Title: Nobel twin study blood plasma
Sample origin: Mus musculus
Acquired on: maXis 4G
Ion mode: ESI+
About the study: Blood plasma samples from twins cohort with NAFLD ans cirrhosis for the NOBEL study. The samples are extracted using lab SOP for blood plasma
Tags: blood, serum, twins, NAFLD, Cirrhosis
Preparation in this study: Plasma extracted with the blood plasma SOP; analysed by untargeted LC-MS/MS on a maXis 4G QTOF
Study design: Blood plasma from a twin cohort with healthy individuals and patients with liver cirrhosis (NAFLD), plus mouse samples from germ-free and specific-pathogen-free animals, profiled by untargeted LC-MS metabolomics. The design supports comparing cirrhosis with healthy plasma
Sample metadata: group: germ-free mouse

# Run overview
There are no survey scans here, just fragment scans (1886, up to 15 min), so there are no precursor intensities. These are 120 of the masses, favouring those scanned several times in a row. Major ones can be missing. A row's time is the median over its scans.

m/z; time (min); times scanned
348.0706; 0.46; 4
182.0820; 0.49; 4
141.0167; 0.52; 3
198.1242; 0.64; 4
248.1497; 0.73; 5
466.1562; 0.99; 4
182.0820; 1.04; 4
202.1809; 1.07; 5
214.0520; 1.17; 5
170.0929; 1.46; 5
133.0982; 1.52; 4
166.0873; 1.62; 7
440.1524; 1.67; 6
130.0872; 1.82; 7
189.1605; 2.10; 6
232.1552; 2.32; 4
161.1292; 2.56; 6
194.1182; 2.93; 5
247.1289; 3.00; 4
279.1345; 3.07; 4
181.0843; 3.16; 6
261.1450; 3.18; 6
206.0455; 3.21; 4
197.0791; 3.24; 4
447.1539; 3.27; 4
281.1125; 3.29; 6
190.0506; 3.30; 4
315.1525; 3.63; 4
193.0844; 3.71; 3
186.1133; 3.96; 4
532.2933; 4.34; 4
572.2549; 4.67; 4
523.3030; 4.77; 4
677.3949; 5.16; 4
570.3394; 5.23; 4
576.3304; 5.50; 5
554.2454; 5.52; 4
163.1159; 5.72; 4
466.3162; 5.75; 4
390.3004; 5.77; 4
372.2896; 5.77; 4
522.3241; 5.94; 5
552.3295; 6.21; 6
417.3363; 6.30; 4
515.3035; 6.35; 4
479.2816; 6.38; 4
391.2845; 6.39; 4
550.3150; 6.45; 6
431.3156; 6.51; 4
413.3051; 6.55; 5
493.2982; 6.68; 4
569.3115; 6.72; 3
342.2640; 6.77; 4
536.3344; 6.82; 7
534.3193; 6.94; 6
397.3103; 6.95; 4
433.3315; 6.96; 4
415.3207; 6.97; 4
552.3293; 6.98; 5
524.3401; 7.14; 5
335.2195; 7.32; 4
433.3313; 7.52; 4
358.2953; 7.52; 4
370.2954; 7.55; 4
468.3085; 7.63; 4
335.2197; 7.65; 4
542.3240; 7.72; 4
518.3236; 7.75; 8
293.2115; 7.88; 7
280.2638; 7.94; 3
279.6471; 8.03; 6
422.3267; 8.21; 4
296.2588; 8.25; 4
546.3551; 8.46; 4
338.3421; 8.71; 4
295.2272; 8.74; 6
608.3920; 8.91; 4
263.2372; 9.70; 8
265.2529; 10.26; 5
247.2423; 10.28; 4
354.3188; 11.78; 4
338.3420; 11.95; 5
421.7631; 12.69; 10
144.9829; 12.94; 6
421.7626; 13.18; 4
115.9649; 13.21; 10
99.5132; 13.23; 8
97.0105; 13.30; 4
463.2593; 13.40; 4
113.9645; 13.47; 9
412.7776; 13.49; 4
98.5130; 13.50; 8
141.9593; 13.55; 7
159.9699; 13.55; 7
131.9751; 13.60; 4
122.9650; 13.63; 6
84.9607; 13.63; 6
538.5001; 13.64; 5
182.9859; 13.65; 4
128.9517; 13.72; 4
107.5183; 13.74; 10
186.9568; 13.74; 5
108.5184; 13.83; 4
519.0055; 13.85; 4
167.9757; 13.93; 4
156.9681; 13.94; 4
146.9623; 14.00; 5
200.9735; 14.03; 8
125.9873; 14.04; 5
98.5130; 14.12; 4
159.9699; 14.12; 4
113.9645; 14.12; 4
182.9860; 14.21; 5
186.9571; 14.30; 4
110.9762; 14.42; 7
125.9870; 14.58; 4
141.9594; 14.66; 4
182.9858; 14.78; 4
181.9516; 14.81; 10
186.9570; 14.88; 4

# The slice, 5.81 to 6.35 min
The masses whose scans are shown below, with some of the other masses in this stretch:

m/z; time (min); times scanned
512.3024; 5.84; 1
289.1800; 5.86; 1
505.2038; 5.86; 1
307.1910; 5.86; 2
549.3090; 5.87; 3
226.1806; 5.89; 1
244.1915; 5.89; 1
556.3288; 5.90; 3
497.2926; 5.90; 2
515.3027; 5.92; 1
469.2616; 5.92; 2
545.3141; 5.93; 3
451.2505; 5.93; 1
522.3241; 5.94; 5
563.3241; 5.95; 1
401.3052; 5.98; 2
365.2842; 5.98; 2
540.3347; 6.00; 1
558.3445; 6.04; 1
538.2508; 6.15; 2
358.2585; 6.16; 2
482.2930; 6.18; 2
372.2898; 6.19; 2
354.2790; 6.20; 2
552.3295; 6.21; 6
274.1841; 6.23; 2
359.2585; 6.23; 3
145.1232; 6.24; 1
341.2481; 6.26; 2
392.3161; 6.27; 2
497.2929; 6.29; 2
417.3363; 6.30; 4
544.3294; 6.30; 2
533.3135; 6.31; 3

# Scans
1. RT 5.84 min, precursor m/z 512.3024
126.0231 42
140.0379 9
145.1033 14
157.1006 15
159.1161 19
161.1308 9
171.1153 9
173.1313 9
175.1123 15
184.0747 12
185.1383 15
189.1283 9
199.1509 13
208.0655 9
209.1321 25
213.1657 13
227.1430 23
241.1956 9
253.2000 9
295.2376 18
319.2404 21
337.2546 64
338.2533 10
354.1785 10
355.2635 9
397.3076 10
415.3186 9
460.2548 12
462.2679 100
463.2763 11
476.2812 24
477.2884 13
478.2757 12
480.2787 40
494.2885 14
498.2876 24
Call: Ion formula probably C27H46NO6S+. Likely class: Steroids and steroid derivatives.
Peak assignments: 126.0231 C2H8NO3S+; 140.0379 C3H10NO3S+; 175.1123 C12H15O+; 189.1283 C13H17O+; 208.0655 C7H14NO4S+; 213.1657 C16H21+; 241.1956 C18H25+; 253.2000 C16H29S+; 337.2546 C24H33O+; 338.2533 C20H36NOS+; 355.2635 C24H35O2+; 460.2548 C26H38NO4S+; 462.2679 C26H40NO4S+; 463.2763 C26H41NO4S+•; 478.2757 C27H42O5S+•; 480.2787 C26H42NO5S+

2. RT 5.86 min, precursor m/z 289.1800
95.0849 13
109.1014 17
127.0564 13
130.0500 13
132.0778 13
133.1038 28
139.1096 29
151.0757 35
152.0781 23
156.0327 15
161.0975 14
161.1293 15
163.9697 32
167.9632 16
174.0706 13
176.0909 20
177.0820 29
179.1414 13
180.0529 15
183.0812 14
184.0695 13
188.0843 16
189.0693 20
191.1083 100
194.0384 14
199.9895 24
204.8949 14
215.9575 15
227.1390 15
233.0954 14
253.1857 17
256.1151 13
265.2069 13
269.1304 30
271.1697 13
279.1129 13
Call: Ion formula C18H25O3+; adduct and structure open. Some main peaks are unassigned, so the spectrum may be mixed.

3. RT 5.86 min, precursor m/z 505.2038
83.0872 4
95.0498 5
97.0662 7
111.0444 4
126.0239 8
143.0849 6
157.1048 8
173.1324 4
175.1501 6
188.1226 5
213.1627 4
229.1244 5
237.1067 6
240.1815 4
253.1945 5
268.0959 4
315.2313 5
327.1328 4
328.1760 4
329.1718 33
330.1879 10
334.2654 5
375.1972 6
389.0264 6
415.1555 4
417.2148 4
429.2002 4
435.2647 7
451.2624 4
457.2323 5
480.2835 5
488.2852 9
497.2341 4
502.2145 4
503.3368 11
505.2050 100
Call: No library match. Formula: undetermined. Losses from the precursor: C6H8O6 to 329.1718. Fragments with one fitting formula: 97.0662 C6H9O+, 95.0498 C6H7O+.

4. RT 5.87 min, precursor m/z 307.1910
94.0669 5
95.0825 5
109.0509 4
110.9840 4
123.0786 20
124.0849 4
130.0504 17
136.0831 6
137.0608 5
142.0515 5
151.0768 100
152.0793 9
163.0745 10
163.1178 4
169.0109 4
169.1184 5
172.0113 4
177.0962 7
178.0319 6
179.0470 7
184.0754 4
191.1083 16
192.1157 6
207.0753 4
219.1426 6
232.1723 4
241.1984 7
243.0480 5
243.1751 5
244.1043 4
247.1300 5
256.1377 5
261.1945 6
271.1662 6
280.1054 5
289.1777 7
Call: Ion formula C18H27O4+; adduct and structure open.
Peak assignments: 109.0509 C3H9O4+; 137.0608 C8H9O2+; 151.0768 C9H11O2+; 191.1083 C12H15O2+; 243.1751 C17H23O+
Chance of each structure for C18H26O4 [M+H]+: 5'-Carboxy-gamma-chromanol, Cc1c(O)cc2c(c1C)OC(C)(CCCC(C)C(=O)O)CC2 (32%); none of these (68%)

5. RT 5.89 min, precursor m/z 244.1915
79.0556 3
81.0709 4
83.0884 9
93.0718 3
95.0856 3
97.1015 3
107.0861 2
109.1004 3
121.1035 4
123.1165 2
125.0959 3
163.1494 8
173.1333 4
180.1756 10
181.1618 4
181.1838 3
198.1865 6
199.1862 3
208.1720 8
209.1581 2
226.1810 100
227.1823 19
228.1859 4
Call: Ion C13H26NO3+, likely [M+H]+ of C13H25NO3; structure open. Likely class: Fatty Acyls.
Peak assignments: 163.1494 C12H19+; 180.1756 C12H22N+; 198.1865 C12H24NO+; 226.1810 C13H24NO2+
Chance of each structure for C13H25NO3 [M+H]+: 13-amino-13-oxotridecanoic acid, NC(=O)CCCCCCCCCCCC(=O)O (in silico) (21%); none of these (79%)

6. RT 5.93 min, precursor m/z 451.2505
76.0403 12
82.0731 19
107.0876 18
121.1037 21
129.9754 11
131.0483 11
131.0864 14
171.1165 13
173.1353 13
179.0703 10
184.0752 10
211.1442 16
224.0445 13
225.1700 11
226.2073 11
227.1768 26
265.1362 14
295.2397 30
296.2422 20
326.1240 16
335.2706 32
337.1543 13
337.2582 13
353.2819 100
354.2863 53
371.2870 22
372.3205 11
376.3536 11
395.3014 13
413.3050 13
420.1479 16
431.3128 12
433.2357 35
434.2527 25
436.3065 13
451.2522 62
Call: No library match. Formula: undetermined. Losses from the precursor: HPO3 to 371.2870. Fragments with one fitting formula: 131.0864 C10H11+, 76.0403 C2H6NO2+.

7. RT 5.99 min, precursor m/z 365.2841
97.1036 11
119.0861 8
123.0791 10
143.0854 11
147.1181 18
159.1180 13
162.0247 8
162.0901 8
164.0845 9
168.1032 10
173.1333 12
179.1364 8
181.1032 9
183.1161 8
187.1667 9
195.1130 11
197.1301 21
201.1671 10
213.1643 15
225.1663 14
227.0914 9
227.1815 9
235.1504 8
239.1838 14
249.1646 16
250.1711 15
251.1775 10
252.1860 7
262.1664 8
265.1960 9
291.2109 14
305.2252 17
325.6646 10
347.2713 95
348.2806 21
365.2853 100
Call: Ion formula C26H37O+; adduct and structure open. Possibly formed in the source.

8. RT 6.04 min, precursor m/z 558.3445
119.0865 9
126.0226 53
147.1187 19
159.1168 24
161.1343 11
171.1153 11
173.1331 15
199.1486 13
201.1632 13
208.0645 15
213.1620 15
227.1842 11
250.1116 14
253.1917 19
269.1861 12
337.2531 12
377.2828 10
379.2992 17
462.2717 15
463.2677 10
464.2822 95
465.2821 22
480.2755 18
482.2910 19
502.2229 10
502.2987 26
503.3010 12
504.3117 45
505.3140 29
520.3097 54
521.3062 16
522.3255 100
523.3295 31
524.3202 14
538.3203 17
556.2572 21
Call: Ion C29H52NO7S+, likely [M+H]+ of C29H51NO7S; structure open. Likely class: Steroids and steroid derivatives.
Peak assignments: 119.0865 C9H11+; 126.0226 C2H8NO3S+; 147.1187 C11H15+; 159.1168 C12H15+; 161.1343 C12H17+; 173.1331 C13H17+; 199.1486 C15H19+; 208.0645 C7H14NO4S+; 227.1842 C14H27S+; 250.1116 C10H20NO4S+; 462.2717 C26H40NO4S+; 522.3255 C29H48NO5S+; 524.3202 C29H48O6S+•

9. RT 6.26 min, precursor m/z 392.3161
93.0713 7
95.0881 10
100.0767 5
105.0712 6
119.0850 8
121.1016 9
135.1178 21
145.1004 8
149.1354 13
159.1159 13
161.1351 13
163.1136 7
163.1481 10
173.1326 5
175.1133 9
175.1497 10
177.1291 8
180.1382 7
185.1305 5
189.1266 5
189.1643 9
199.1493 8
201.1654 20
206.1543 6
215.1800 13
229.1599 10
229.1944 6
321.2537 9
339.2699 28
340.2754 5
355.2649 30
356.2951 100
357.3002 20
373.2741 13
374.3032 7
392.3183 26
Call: Ion C24H42NO3+, likely [M+H]+ of C24H41NO3; structure open. Likely class: Steroids and steroid derivatives.
Peak assignments: 93.0713 C7H9+; 100.0767 C5H10NO+; 105.0712 C8H9+; 121.1016 C9H13+; 135.1178 C10H15+; 163.1136 C11H15O+; 163.1481 C12H19+; 173.1326 C13H17+; 175.1133 C12H15O+; 175.1497 C13H19+; 177.1291 C12H17O+; 189.1643 C14H21+; 199.1493 C15H19+; 201.1654 C15H21+; 206.1543 C13H20NO+; 215.1800 C16H23+; 339.2699 C24H35O+; 356.2951 C24H38NO+; 392.3183 precursor
Chance of each structure for C24H41NO3 [M+H]+: CC(CCC(N)=O)C1CCC2C3C(O)CC4CC(O)CCC4(C)C3CCC12C (16%); CC(CCC(N)=O)C1CCC2C3CC(O)C4CC(O)CCC4(C)C3CCC12C (in silico) (11%); CC(CCC(N)=O)C1CCC2C3CCC4CC(O)CCC4(C)C3CC(O)C12C (8%); none of these (65%)

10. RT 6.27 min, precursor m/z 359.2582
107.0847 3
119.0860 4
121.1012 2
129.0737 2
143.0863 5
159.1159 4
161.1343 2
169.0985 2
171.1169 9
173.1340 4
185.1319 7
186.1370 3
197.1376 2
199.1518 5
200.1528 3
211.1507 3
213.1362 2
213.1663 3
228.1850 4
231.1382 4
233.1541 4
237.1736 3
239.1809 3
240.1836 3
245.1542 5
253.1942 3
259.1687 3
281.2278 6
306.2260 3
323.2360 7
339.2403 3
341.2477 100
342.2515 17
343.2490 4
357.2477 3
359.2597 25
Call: Ion formula C23H35O3+; adduct and structure open. Likely class: Steroids and steroid derivatives.
Peak assignments: 119.0860 C9H11+; 143.0863 C11H11+; 171.1169 C13H15+; 231.1382 C15H19O2+; 233.1541 C15H21O2+; 245.1542 C16H21O2+; 281.2278 C21H29+; 341.2477 C23H33O2+; 359.2597 precursor

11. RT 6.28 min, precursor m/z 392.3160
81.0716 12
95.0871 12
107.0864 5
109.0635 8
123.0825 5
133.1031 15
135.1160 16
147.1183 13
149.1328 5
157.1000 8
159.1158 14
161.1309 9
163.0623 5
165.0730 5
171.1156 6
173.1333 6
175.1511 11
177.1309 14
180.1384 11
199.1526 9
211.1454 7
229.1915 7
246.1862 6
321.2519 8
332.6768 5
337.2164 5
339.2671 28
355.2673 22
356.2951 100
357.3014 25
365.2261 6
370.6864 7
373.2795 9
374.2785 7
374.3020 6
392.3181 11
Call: Ion formula C24H42NO3+; adduct and structure open.

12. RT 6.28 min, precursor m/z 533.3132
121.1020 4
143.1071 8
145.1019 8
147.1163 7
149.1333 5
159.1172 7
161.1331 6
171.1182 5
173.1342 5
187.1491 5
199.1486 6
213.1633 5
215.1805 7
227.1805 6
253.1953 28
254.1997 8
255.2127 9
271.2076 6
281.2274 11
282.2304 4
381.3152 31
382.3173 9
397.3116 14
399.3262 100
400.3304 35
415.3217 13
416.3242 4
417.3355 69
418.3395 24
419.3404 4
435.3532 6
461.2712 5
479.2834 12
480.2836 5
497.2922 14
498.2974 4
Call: Ion formula C27H49O8S+; adduct and structure open.

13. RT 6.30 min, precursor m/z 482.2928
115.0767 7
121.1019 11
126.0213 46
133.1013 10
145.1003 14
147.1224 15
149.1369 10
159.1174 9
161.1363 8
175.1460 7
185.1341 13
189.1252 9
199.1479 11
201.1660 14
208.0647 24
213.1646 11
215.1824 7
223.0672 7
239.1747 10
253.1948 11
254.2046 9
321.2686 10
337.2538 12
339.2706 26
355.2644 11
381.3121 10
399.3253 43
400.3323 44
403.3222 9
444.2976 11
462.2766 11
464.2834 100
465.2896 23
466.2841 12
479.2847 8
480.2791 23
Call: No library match. Formula: undetermined. Losses from the precursor: H2O to 464.2834. Fragments with one fitting formula: 159.1174 C12H15+, 133.1013 C10H13+, 121.1019 C9H13+, 115.0767 C6H11O2+.

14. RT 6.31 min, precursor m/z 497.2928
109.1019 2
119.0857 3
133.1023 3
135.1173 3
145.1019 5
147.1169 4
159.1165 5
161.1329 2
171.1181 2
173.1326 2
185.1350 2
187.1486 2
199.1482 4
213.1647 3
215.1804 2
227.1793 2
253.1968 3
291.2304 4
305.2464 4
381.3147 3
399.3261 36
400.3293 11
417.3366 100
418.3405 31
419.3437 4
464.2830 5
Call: Ion formula C27H45O6S+; adduct and structure open. Likely class: Steroids and steroid derivatives.
Peak assignments: 145.1019 C11H13+; 147.1169 C11H15+; 399.3261 C27H43O2+; 417.3366 C27H45O3+

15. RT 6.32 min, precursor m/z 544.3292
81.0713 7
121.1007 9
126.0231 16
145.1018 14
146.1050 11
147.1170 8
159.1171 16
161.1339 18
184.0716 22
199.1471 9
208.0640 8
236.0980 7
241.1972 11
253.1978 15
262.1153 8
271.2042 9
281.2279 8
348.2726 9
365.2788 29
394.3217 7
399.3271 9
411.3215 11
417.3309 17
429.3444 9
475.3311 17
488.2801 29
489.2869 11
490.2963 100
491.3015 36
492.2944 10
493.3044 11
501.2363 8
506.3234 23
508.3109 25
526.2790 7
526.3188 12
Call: Ion C28H50NO7S+, likely [M+H]+ of C28H49NO7S; structure open. Likely class: Steroids and steroid derivatives.
Peak assignments: 81.0713 C6H9+; 126.0231 C2H8NO3S+; 145.1018 C11H13+; 147.1170 C11H15+; 159.1171 C12H15+; 161.1339 C12H17+; 208.0640 C7H14NO4S+; 241.1972 C18H25+; 253.1978 C19H25+; 281.2279 C21H29+; 399.3271 C27H43O2+; 429.3444 C25H49O3S+; 475.3311 C28H45NO5+•; 508.3109 C28H46NO5S+
Chance of each structure for C28H49NO7S [M+H]+: CCC1C(O)C2C3CCC(C(C)CCC(=O)NCCS(=O)(=O)O)C3(C)CC(O)C2C2(C)CCC(O)CC12 (32%); CC(CC(C)C1CCC2C3C(O)C(C)C4CC(O)CCC4(C)C3CC(O)C12C)C(=O)NCCS(=O)(=O)O (8%); CC12CCC(O)CC1CC(O)C1C2CC(O)C2(C)C1CCC2(C)C(C)(C)CCC(=O)NCCS(=O)(=O)O (8%); CC(CCC(=O)NCCCS(=O)(=O)O)C1CCCC2C3C(O)CC4CC(O)CCC4(C)C3CC(O)C12C (4%); CC(O)C1C(O)C2C3CCC(C(C)CCC(=O)NCCS(=O)(=O)O)C3(C)CCC2C2(C)CCC(O)CC12 (in silico) (3%); none of these (45%)

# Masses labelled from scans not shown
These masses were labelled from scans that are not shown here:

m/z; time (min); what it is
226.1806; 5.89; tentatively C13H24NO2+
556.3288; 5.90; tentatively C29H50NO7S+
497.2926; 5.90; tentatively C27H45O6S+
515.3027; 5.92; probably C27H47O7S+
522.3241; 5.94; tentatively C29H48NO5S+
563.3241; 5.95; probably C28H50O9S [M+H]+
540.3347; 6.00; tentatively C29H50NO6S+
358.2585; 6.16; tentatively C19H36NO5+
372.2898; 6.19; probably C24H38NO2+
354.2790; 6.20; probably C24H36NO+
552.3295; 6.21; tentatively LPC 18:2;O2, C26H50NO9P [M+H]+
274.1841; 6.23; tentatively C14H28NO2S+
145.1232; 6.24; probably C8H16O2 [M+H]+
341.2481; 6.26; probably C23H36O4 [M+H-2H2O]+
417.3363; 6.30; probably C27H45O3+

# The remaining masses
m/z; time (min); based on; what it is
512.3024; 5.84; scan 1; tentatively C27H46NO6S+
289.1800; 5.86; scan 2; probably C18H25O3+ (the spectrum may be mixed)
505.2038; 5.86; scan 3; unlabelled
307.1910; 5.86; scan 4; C18H27O4+
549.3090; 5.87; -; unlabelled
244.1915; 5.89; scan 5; probably C13H25NO3 [M+H]+
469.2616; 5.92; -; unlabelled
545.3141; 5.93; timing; probably [M+H-H2O]+ of the molecule that gives 563.3241 (C28H50O9S)
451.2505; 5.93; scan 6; unlabelled
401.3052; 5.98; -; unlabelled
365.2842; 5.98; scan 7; probably C26H37O+
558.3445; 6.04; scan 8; probably C29H51NO7S [M+H]+
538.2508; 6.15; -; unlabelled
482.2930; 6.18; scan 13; unlabelled
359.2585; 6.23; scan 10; C23H35O3+
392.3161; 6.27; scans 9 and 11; probably C24H41NO3 [M+H]+
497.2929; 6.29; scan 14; C27H45O6S+
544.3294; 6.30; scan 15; probably C28H49NO7S [M+H]+
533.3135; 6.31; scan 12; probably C27H49O8S+

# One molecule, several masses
- At 5.95 min, 2 masses probably come from one molecule, C28H50O9S: 563.3241 [M+H]+ and 545.3141 [M+H-H2O]+.